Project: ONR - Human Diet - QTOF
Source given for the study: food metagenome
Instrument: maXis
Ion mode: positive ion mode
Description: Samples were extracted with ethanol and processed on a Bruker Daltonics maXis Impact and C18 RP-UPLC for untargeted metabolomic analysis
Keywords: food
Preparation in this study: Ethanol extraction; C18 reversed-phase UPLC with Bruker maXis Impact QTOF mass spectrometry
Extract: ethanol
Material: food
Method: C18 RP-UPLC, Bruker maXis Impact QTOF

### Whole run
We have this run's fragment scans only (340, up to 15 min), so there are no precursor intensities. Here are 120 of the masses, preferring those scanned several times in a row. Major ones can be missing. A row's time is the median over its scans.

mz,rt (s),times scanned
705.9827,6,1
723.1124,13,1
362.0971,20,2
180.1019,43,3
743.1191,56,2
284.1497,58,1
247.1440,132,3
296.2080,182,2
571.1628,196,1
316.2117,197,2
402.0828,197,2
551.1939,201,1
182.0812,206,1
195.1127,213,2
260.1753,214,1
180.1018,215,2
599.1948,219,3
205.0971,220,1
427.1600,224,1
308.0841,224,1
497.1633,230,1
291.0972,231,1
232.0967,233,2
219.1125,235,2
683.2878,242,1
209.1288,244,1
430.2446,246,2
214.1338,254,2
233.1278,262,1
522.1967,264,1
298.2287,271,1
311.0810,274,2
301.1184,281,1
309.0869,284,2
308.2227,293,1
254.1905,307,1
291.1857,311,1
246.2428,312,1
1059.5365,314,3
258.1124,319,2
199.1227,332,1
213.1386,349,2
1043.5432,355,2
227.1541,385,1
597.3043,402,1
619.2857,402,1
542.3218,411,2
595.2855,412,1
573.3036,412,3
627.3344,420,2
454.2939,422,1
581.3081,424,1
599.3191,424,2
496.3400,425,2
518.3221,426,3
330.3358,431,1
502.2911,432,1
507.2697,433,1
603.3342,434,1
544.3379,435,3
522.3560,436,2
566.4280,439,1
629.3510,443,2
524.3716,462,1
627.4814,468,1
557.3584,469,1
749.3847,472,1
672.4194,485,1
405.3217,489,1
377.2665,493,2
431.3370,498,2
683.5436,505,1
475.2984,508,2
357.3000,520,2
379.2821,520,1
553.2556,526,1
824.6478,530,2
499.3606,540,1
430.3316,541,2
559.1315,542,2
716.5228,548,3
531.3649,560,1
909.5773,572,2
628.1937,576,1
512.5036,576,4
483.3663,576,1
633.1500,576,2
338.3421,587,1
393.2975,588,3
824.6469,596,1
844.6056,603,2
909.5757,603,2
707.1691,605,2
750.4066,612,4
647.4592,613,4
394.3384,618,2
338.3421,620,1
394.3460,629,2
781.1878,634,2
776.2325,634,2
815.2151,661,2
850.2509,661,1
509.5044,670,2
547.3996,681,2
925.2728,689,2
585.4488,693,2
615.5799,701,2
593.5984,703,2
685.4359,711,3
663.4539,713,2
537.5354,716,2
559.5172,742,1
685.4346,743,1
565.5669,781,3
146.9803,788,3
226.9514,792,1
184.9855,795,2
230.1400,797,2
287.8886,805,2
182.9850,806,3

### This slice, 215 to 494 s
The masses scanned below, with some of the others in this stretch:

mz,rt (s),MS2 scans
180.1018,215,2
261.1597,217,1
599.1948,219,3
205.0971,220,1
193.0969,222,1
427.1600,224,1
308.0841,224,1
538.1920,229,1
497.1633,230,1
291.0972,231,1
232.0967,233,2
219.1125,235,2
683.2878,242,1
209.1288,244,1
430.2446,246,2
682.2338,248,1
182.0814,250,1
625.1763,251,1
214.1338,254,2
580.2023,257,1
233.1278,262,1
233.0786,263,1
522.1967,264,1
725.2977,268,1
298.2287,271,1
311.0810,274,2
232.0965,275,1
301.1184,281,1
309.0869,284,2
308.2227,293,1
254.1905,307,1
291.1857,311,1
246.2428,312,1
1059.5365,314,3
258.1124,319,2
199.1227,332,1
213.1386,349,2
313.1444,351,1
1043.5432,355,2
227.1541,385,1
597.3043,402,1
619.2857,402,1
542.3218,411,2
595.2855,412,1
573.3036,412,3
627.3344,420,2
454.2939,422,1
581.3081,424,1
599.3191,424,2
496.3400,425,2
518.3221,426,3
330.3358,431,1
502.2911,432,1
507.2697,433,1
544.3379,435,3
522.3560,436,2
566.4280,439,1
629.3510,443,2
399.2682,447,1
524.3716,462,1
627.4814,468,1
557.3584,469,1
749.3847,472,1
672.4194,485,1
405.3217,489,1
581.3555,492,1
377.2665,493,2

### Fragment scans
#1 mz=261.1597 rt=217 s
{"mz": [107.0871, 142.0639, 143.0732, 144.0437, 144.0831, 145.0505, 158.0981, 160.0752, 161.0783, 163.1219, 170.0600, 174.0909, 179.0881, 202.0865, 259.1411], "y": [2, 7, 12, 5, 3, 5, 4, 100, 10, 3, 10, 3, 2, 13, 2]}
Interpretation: Precursor loses C3H9N to 202.0865. Formula: undetermined. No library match.

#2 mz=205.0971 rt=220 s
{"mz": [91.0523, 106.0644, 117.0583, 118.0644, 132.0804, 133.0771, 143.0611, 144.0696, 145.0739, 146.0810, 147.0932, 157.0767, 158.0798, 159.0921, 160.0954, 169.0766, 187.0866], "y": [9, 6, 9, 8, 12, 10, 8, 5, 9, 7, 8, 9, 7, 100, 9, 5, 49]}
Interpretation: Likely formula C11H12N2O2 ([M+H]+, ion C11H13N2O2+). (p = 0.92).
Peak formulas, by exact mass: 106.0644 C7H8N+ (C4H5NO2 lost); 118.0644 C8H8N+ (C3H5NO2 lost); 132.0804 C9H10N+ (C2H3NO2 lost); 133.0771 C8H9N2+ (C3H4O2 lost); 143.0611 C9H7N2+ (C2H6O2 lost); 157.0767 C10H9N2+ (CH4O2 lost); 159.0921 C10H11N2+ (CH2O2 lost); 169.0766 C11H9N2+ (2 H2O lost); 187.0866 C11H11N2O+ (H2O lost)

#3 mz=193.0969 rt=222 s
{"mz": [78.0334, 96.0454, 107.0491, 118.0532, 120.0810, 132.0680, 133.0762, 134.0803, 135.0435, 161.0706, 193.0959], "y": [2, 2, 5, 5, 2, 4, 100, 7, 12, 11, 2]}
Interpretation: Formula only (level 4): C10H12N2O2, [M+H]+.
Peak formulas, by exact mass: 107.0491 C7H7O+ (C3H6N2O lost); 133.0762 C8H9N2+ (C2H4O2 lost); 135.0435 C8H7O2+ (C2H6N2 lost); 161.0706 C9H9N2O+ (CH4O lost); 193.0959 C10H13N2O2+ (precursor)

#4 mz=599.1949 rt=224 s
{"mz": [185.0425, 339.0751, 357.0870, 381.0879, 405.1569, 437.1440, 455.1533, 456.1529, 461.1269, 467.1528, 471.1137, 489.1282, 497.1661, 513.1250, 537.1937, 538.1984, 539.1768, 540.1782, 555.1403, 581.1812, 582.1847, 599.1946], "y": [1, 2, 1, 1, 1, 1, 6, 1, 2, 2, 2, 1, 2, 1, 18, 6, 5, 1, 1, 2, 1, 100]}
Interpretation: [M+Na]+ of C25H36O15; a weak lead is CC(O)(CC(=O)O)CC(=O)OCC1OC(OCCc2ccc(O)cc2)C(OC2OCC(O)(CO)C2O)C(O)C1O or something close to it. (p = 0.50).
Peak formulas, by exact mass: 455.1533 C19H28NaO11+; 461.1269 C17H26NaO13+; 467.1528 C20H28NaO11+; 471.1137 C20H23O13+; 497.1661 C23H29O12+; 537.1937 C24H34NaO12+ (CH2O3 lost); 539.1768 C25H31O13+; 599.1946 C25H36NaO15+ (precursor)
Ranked candidates for C25H36O15 [M+Na]+: 0.21 CC(O)(CC(=O)O)CC(=O)OCC1OC(OCCc2ccc(O)cc2)C(OC2OCC(O)(CO)C2O)C(O)C1O; 0.79 other

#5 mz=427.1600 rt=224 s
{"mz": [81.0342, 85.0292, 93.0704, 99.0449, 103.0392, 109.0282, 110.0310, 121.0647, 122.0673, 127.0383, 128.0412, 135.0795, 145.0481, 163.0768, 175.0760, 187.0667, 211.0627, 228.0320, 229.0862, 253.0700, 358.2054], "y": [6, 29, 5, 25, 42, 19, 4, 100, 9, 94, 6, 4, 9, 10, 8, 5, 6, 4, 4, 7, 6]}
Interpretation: Composition C20H27O10+; not identified further. (p = 1.00).
Peak formulas, by exact mass: 81.0342 C5H5O+; 85.0292 C4H5O2+; 93.0704 C7H9+; 99.0449 C5H7O2+; 103.0392 C4H7O3+; 109.0282 C6H5O2+; 121.0647 C8H9O+; 127.0383 C6H7O3+; 175.0760 C11H11O2+; 229.0862 C14H13O3+; 253.0700 C12H13O6+
Ranked candidates for C20H28O11 [M+H-H2O]+: 0.21 CC(O)(CC(=O)O)CC(=O)OCC1OC(Oc2ccc(CCO)cc2)C(O)C(O)C1O; 0.79 other

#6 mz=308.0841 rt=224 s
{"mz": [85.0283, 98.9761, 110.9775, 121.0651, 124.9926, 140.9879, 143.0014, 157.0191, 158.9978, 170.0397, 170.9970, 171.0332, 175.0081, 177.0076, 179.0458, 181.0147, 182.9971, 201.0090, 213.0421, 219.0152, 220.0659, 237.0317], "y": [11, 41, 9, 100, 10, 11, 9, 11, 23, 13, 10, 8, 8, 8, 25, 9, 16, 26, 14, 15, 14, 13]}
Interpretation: Likely calcium adduct ion: CaC10H22NO5S+. (p = 0.56)

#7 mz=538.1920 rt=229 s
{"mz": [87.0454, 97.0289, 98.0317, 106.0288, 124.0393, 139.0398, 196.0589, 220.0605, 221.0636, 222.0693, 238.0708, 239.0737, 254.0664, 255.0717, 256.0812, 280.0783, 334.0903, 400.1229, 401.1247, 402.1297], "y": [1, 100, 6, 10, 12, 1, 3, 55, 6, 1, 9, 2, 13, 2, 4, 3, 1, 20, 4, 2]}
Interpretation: [M+H]+ of C25H31NO12; a weak lead is O=C(OCC1(O)COC(OC2C(Oc3ccc(CCO)cc3)OC(CO)C(O)C2O)C1O)c1cccnc1 or something close to it. (p = 0.56). Class: Organooxygen compounds.
Peak formulas, by exact mass: 97.0289 C5H5O2+; 106.0288 C6H4NO+; 124.0393 C6H6NO2+; 220.0605 C11H10NO4+; 238.0708 C11H12NO5+; 254.0664 C11H12NO6+; 400.1229 C17H22NO10+

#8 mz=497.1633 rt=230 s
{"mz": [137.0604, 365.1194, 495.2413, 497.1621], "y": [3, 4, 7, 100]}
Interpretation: Best ion formula, uncertain: C21H30NaO12+.

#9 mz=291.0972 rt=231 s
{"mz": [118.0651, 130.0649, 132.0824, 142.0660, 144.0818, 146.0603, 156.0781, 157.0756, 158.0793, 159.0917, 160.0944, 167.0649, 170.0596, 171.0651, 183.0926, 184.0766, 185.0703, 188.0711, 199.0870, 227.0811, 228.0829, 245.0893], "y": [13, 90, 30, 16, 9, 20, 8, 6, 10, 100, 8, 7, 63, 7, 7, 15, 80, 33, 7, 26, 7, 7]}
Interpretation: Tentatively Malonyltryptophan, O=C(O)CC(=O)NC(Cc1c[nH]c2ccccc12)C(=O)O (C14H14N2O5, [M+H]+). (p = 0.66). Class: Carboxylic acids and derivatives.
Peak formulas, by exact mass: 118.0651 C8H8N+; 130.0649 C9H8N+; 142.0660 C10H8N+; 144.0818 C10H10N+; 146.0603 C9H8NO+; 157.0756 C10H9N2+; 159.0917 C10H11N2+; 170.0596 C11H8NO+; 183.0926 C12H11N2+; 184.0766 C12H10NO+; 185.0703 C11H9N2O+; 188.0711 C11H10NO2+; 199.0870 C12H11N2O+ (C2H4O4 lost); 227.0811 C13H11N2O2+ (CH2O2 + H2O lost)
Ranked candidates for C14H14N2O5 [M+H]+: 0.66 Malonyltryptophan, O=C(O)CC(=O)NC(Cc1c[nH]c2ccccc12)C(=O)O; 0.34 other

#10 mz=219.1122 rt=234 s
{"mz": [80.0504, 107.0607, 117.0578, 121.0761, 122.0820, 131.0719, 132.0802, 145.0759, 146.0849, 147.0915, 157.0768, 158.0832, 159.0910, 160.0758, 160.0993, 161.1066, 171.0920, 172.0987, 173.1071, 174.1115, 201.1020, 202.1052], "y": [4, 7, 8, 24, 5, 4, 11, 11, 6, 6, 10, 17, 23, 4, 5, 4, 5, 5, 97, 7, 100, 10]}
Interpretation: Likely formula C12H14N2O2 ([M+H]+, ion C12H15N2O2+). (p = 0.99).
Peak formulas, by exact mass: 80.0504 C5H6N+; 107.0607 C6H7N2+; 121.0761 C7H9N2+ (C5H6O2 lost); 132.0802 C9H10N+ (C3H5NO2 lost); 145.0759 C9H9N2+ (C3H6O2 lost); 147.0915 C9H11N2+ (C3H4O2 lost); 157.0768 C10H9N2+ (C2H6O2 lost); 158.0832 C10H10N2+•; 159.0910 C10H11N2+ (C2H4O2 lost); 160.0758 C10H10NO+ (C2H5NO lost); 161.1066 C10H13N2+ (C2H2O2 lost); 171.0920 C11H11N2+ (CH4O2 lost); 173.1071 C11H13N2+ (CH2O2 lost); 201.1020 C12H13N2O+ (H2O lost)
Ranked candidates for C12H14N2O2 [M+H]+: 0.06 [5-[(3,6-dimethylpyrazin-2-yl)methyl]furan-2-yl]methanol, Cc1cnc(C)c(Cc2ccc(CO)o2)n1; 0.05 [5-[(3,5-dimethylpyrazin-2-yl)methyl]furan-2-yl]methanol, Cc1cnc(Cc2ccc(CO)o2)c(C)n1; 0.89 other

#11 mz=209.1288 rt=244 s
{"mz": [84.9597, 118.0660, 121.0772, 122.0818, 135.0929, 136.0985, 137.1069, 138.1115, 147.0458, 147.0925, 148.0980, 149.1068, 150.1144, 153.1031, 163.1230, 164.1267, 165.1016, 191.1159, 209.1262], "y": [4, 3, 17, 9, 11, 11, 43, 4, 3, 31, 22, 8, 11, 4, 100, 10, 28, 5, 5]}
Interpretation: Composition C11H17N2O2+; not identified further. (p = 0.99).
Peak formulas, by exact mass: 137.1069 C8H13N2+ (C3H4O2 lost); 147.0925 C9H11N2+ (C2H6O2 lost); 149.1068 C9H13N2+ (C2H4O2 lost); 150.1144 C9H14N2+•; 163.1230 C10H15N2+ (CH2O2 lost); 165.1016 C9H13N2O+ (C2H4O lost); 209.1262 C11H17N2O2+ (precursor)

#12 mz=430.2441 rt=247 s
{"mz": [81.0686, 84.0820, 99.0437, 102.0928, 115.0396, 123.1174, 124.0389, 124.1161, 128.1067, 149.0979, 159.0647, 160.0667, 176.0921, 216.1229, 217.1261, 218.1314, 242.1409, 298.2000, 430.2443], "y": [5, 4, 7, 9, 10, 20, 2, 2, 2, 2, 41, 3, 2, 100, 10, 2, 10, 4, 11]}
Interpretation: [M+H]+ of C21H35NO8, probably COC(=O)CCC(=O)OCCN1C(C)(C)CC(OC(=O)CCC(=O)OC)CC1(C)C. (p = 0.78).
Peak formulas, by exact mass: 99.0437 C5H7O2+; 115.0396 C5H7O3+; 123.1174 C9H15+; 159.0647 C7H11O4+; 216.1229 C10H18NO4+; 430.2443 C21H36NO8+ (precursor)
Ranked candidates for C21H35NO8 [M+H]+: 0.78 COC(=O)CCC(=O)OCCN1C(C)(C)CC(OC(=O)CCC(=O)OC)CC1(C)C; 0.22 other

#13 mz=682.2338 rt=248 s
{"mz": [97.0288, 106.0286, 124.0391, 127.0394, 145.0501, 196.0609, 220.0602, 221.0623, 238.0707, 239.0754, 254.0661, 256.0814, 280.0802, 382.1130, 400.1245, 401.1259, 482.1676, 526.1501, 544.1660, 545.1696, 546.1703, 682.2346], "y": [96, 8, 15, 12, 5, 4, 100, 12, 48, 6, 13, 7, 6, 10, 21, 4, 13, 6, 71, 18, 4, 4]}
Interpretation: Likely formula C31H39NO16 ([M+H]+, ion C31H40NO16+). (p = 0.82).
Peak formulas, by exact mass: 97.0288 C5H5O2+; 106.0286 C6H4NO+; 124.0391 C6H6NO2+; 127.0394 C6H7O3+; 145.0501 C6H9O4+; 220.0602 C11H10NO4+; 238.0707 C11H12NO5+; 254.0661 C11H12NO6+; 256.0814 C11H14NO6+; 382.1130 C17H20NO9+; 400.1245 C17H22NO10+; 544.1660 C23H30NO14+; 682.2346 C31H40NO16+ (precursor)

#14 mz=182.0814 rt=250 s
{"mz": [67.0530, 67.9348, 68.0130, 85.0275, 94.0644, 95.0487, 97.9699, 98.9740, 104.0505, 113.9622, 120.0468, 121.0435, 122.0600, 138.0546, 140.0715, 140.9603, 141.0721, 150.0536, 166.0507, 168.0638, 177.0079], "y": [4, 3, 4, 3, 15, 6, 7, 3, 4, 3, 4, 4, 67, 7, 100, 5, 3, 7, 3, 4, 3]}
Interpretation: Likely formula C9H11NO3 ([M+H]+, ion C9H12NO3+). This scan alone may not settle the call. (p = 0.81).
Peak formulas, by exact mass: 68.0130 C3H2NO+; 94.0644 C6H8N+ (C3H4O3 lost); 95.0487 C6H7O+ (C3H5NO2 lost); 122.0600 C7H8NO+ (C2H4O2 lost); 138.0546 C7H8NO2+ (C2H4O lost); 140.0715 C7H10NO2+ (C2H2O lost)

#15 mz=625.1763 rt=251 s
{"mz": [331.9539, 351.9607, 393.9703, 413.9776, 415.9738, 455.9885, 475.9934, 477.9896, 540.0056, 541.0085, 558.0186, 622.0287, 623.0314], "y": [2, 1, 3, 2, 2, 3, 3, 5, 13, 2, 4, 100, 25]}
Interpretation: Composition C28H33O16+; not identified further. Some main peaks are unassigned, so the spectrum may be mixed.

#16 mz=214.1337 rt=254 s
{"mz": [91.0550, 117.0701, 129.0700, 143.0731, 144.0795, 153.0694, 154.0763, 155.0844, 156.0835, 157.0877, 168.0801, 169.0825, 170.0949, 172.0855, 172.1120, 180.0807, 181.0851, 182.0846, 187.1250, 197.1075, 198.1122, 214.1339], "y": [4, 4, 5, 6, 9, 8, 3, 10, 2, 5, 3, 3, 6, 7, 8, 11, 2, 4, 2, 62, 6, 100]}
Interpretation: Likely formula C13H15N3 ([M+H]+, ion C13H16N3+). (p = 0.98).
Peak formulas, by exact mass: 91.0550 C7H7+; 117.0701 C9H9+ (C4H7N3 lost); 129.0700 C10H9+ (C3H7N3 lost); 153.0694 C12H9+ (CH7N3 lost); 168.0801 C12H10N+ (CH6N2 lost); 172.1120 C12H14N+ (CH2N2 lost); 197.1075 C13H13N2+ (NH3 lost); 214.1339 C13H16N3+ (precursor)

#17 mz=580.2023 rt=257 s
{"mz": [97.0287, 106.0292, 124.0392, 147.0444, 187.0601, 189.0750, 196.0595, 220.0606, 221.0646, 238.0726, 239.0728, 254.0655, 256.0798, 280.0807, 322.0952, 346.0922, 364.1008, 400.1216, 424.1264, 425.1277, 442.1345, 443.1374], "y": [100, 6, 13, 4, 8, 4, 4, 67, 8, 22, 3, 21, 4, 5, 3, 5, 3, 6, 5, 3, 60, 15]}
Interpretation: Likely formula C27H33NO13 ([M+H]+, ion C27H34NO13+). (p = 0.85).
Peak formulas, by exact mass: 97.0287 C5H5O2+; 106.0292 C6H4NO+; 124.0392 C6H6NO2+; 187.0601 C8H11O5+; 189.0750 C8H13O5+; 220.0606 C11H10NO4+; 254.0655 C11H12NO6+; 346.0922 C17H16NO7+; 442.1345 C19H24NO11+

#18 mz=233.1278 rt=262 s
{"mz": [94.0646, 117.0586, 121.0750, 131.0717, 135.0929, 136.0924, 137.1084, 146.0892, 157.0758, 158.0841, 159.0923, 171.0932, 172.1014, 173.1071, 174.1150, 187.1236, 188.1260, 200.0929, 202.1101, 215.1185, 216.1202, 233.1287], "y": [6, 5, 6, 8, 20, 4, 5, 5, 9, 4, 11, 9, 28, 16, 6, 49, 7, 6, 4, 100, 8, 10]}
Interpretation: Likely formula C13H16N2O2 ([M+H]+, ion C13H17N2O2+). (p = 0.97).
Peak formulas, by exact mass: 94.0646 C6H8N+; 157.0758 C10H9N2+ (C3H8O2 lost); 159.0923 C10H11N2+ (C3H6O2 lost); 173.1071 C11H13N2+ (C2H4O2 lost); 187.1236 C12H15N2+ (CH2O2 lost); 215.1185 C13H15N2O+ (H2O lost); 233.1287 C13H17N2O2+ (precursor)
Ranked candidates for C13H16N2O2 [M+H]+: 0.12 Cc1nc(C)c(Cc2ccc(CO)o2)nc1C (in silico); 0.04 1-(furan-2-yl)-2-(3,5,6-trimethylpyrazin-2-yl)ethanol, Cc1nc(C)c(CC(O)c2ccco2)nc1C; 0.84 other

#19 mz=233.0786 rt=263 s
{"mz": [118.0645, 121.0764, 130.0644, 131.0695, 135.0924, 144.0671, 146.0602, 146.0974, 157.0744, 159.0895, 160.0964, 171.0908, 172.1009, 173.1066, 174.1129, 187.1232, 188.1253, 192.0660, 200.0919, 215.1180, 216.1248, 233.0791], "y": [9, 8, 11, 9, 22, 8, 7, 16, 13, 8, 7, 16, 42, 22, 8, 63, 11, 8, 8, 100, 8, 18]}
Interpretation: Composition C11H14NaO4+; not identified further. This ion alone may not settle the call. Some main peaks are unassigned, so the spectrum may be mixed.

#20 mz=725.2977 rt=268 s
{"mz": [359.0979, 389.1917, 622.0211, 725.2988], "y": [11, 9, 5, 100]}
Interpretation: Best ion formula, uncertain: C33H50NaO16+. This scan alone may not settle the call.

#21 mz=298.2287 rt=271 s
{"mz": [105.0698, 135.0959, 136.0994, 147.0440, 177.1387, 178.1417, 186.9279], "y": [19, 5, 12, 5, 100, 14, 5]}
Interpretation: Small ions: 105.0698 C8H9+. Formula candidates: C19H28N3+, score 0.31. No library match.

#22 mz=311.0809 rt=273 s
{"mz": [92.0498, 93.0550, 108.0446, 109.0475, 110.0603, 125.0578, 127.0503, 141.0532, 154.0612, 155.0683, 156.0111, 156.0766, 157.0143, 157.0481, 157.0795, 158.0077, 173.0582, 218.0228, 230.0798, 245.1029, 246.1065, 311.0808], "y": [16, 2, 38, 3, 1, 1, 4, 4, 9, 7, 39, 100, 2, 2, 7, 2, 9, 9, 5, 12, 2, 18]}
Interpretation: [M+H]+ of C12H14N4O4S, probably Sulfadimethoxine, COc1cc(NS(=O)(=O)c2ccc(N)cc2)nc(OC)n1. (p = 0.79). Class: Benzene and substituted derivatives.
Peak formulas, by exact mass: 92.0498 C6H6N+; 108.0446 C6H6NO+; 154.0612 C6H8N3O2+; 156.0111 C6H6NO2S+; 156.0766 C6H10N3O2+; 218.0228 C6H8N3O4S+ (C6H7N lost); 245.1029 C12H13N4O2+ (H2O2S lost); 311.0808 C12H15N4O4S+ (precursor)
Ranked candidates for C12H14N4O4S [M+H]+: 0.79 Sulfadimethoxine, COc1cc(NS(=O)(=O)c2ccc(N)cc2)nc(OC)n1; 0.09 sulphamoprine, COc1cc(OC)nc(NS(=O)(=O)c2ccc(N)cc2)n1; 0.05 Sulfadoxine, COc1ncnc(NS(=O)(=O)c2ccc(N)cc2)c1OC; 0.07 other

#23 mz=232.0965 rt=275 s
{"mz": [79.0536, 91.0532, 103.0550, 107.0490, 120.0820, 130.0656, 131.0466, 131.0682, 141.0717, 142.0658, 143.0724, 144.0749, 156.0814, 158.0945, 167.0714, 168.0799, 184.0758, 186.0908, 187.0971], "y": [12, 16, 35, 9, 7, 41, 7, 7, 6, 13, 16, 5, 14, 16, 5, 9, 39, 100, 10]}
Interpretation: Precursor loses CH2O2 to 186.0908, C5H7NO3 to 103.0550. Small ions: 156.0814 C11H10N+, 130.0656 C9H8N+, 107.0490 C7H7O+. Commonly read as 130.0656 (indole methylene), though other structures fit. Formula: undetermined. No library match.

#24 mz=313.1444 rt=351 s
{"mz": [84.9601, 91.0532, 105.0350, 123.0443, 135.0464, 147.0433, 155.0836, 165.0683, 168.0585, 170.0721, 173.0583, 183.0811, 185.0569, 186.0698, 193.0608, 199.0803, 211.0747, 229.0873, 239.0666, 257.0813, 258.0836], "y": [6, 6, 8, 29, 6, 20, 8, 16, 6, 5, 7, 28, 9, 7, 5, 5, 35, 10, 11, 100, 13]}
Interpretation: Precursor loses C4H8 to 257.0813. Small ions: 123.0443 C7H7O2+. Formula: undetermined. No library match.

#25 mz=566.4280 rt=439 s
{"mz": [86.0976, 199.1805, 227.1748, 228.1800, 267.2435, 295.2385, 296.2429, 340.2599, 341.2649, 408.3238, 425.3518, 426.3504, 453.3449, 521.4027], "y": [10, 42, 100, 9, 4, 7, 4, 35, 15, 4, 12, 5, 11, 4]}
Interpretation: Likely formula C30H55N5O5 ([M+H]+, ion C30H56N5O5+). (p = 0.99). Class: Carboxylic acids and derivatives.
Peak formulas, by exact mass: 199.1805 C11H23N2O+; 227.1748 C12H23N2O2+; 267.2435 C16H31N2O+; 295.2385 C17H31N2O2+; 340.2599 C18H34N3O3+; 425.3518 C28H45N2O+; 453.3449 C24H45N4O4+
Ranked candidates for C30H55N5O5 [M+H]+: 0.19 CC(C)CC1NC(=O)C(CC(C)C)NC(=O)C(CC(C)C)NC(=O)C(CC(C)C)NC(=O)C(CC(C)C)NC1=O; 0.13 Viscumamide, CCC(C)C1NC(=O)C(CC(C)C)NC(=O)C(C(C)CC)NC(=O)C(CC(C)C)NC(=O)C(CC(C)C)NC1=O; 0.07 Clavatustide C, CCC(C)C1NC(=O)C(CC(C)C)NC(=O)C(CC(C)C)NC(=O)C(CC(C)C)NC(=O)C(C(C)CC)NC1=O; 0.07 Cyclo-(L-Ile-Leu-Leu-Leu-Leu), CCC(C)C1NC(=O)C(CC(C)C)NC(=O)C(CC(C)C)NC(=O)C(CC(C)C)NC(=O)C(CC(C)C)NC1=O; 0.54 other

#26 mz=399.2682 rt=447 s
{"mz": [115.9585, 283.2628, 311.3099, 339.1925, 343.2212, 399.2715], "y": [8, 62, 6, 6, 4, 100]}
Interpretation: Formula candidates: C21H39N2O3S+, score 0.16. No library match.

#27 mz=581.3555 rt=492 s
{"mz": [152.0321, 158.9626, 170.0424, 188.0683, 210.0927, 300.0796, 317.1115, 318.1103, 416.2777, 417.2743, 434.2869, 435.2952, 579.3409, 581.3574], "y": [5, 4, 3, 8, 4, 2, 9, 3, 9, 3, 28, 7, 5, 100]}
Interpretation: Likely formula C32H50N2O6 ([M+Na]+, ion C32H50N2NaO6+). (p = 0.88). Class: Carboxylic acids and derivatives. This ion alone may not settle the call.
Peak formulas, by exact mass: 152.0321 C5H7NNaO3+; 170.0424 C5H9NNaO4+; 188.0683 C9H11NNaO2+; 317.1115 C14H18N2NaO5+; 416.2777 C23H39NNaO4+; 417.2743 C24H37N2O4+; 434.2869 C23H41NNaO5+; 581.3574 C32H50N2NaO6+ (precursor)

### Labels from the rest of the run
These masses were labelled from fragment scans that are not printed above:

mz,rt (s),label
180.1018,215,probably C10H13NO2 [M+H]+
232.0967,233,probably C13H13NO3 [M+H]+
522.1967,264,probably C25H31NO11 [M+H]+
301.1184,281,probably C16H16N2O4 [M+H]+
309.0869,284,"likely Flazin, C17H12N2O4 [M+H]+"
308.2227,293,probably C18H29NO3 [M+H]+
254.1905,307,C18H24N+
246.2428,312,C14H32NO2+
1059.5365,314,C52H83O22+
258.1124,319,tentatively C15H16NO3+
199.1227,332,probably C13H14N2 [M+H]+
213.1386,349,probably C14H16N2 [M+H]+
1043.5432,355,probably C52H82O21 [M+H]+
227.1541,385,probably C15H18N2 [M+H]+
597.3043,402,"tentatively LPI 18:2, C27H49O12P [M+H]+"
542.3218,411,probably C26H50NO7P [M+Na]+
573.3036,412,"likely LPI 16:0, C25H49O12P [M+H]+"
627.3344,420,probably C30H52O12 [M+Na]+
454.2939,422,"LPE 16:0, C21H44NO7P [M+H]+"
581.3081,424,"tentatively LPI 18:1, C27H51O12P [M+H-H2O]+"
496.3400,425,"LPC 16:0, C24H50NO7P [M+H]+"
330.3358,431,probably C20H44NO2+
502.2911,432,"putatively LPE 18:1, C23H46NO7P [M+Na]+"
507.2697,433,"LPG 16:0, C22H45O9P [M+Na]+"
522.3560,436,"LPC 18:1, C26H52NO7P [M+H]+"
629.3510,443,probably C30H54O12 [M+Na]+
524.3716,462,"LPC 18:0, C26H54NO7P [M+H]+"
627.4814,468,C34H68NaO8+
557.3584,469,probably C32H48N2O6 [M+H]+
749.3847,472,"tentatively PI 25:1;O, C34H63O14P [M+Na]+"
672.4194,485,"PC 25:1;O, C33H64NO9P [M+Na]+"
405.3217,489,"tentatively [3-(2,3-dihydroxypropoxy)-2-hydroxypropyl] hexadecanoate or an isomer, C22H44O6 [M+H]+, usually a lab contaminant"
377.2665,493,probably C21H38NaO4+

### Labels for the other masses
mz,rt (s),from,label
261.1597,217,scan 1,unassigned
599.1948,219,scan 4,"tentatively CC(O)(CC(=O)O)CC(=O)OCC1OC(OCCc2ccc(O)cc2)C(OC2OCC(O)(CO)C2O)C(O)C1O or an isomer, C25H36O15 [M+Na]+"
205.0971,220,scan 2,probably C11H12N2O2 [M+H]+
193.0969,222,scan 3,probably C10H12N2O2 [M+H]+
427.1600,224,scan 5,C20H27O10+
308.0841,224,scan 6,probably a calcium adduct ion
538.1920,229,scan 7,"tentatively O=C(OCC1(O)COC(OC2C(Oc3ccc(CCO)cc3)OC(CO)C(O)C2O)C1O)c1cccnc1 or an isomer, C25H31NO12 [M+H]+"
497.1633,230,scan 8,tentatively C21H30NaO12+
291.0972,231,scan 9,"tentatively Malonyltryptophan, C14H14N2O5 [M+H]+"
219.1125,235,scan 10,probably C12H14N2O2 [M+H]+
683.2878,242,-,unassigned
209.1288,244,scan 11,C11H17N2O2+
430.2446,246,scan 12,"likely COC(=O)CCC(=O)OCCN1C(C)(C)CC(OC(=O)CCC(=O)OC)CC1(C)C, C21H35NO8 [M+H]+, usually a lab contaminant"
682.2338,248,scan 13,probably C31H39NO16 [M+H]+
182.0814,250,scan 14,probably C9H11NO3 [M+H]+
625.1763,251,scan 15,probably C28H33O16+ (the spectrum may be mixed)
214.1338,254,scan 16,probably C13H15N3 [M+H]+
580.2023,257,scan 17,probably C27H33NO13 [M+H]+
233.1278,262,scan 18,probably C13H16N2O2 [M+H]+
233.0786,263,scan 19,probably C11H14NaO4+ (the spectrum may be mixed)
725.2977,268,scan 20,tentatively C33H50NaO16+
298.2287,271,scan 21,unassigned
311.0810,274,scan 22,"likely Sulfadimethoxine, C12H14N4O4S [M+H]+, often an added standard"
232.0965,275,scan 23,unassigned
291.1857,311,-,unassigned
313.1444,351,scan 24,unassigned
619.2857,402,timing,probably [M+Na]+ of the molecule that gives 597.3043 (tentatively LPI 18:2)
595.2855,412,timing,probably [M+Na]+ of the molecule that gives 573.3036 (likely LPI 16:0)
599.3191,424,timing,probably [M+H]+ of the molecule that gives 581.3081 (tentatively LPI 18:1)
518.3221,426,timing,probably [M+Na]+ of the molecule that gives 496.3400 (LPC 16:0)
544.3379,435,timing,probably [M+Na]+ of the molecule that gives 522.3560 (LPC 18:1)
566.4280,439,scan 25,probably C30H55N5O5 [M+H]+
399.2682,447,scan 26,unassigned
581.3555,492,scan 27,probably C32H50N2O6 [M+Na]+

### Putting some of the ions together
- At 402 s, 2 masses probably come from one molecule, tentatively LPI 18:2 (C27H49O12P): 597.3043 [M+H]+ and 619.2857 [M+Na]+.
- At 412 s, 2 masses probably come from one molecule, likely LPI 16:0 (C25H49O12P): 573.3036 [M+H]+ and 595.2855 [M+Na]+.
- At 424 s, 2 masses probably come from one molecule, tentatively LPI 18:1 (C27H51O12P): 581.3081 [M+H-H2O]+ and 599.3191 [M+H]+.
- At 425 s, 2 masses probably come from one molecule, LPC 16:0 (C24H50NO7P): 496.3400 [M+H]+ and 518.3221 [M+Na]+.
- At 436 s, 2 masses probably come from one molecule, LPC 18:1 (C26H52NO7P): 522.3560 [M+H]+ and 544.3379 [M+Na]+.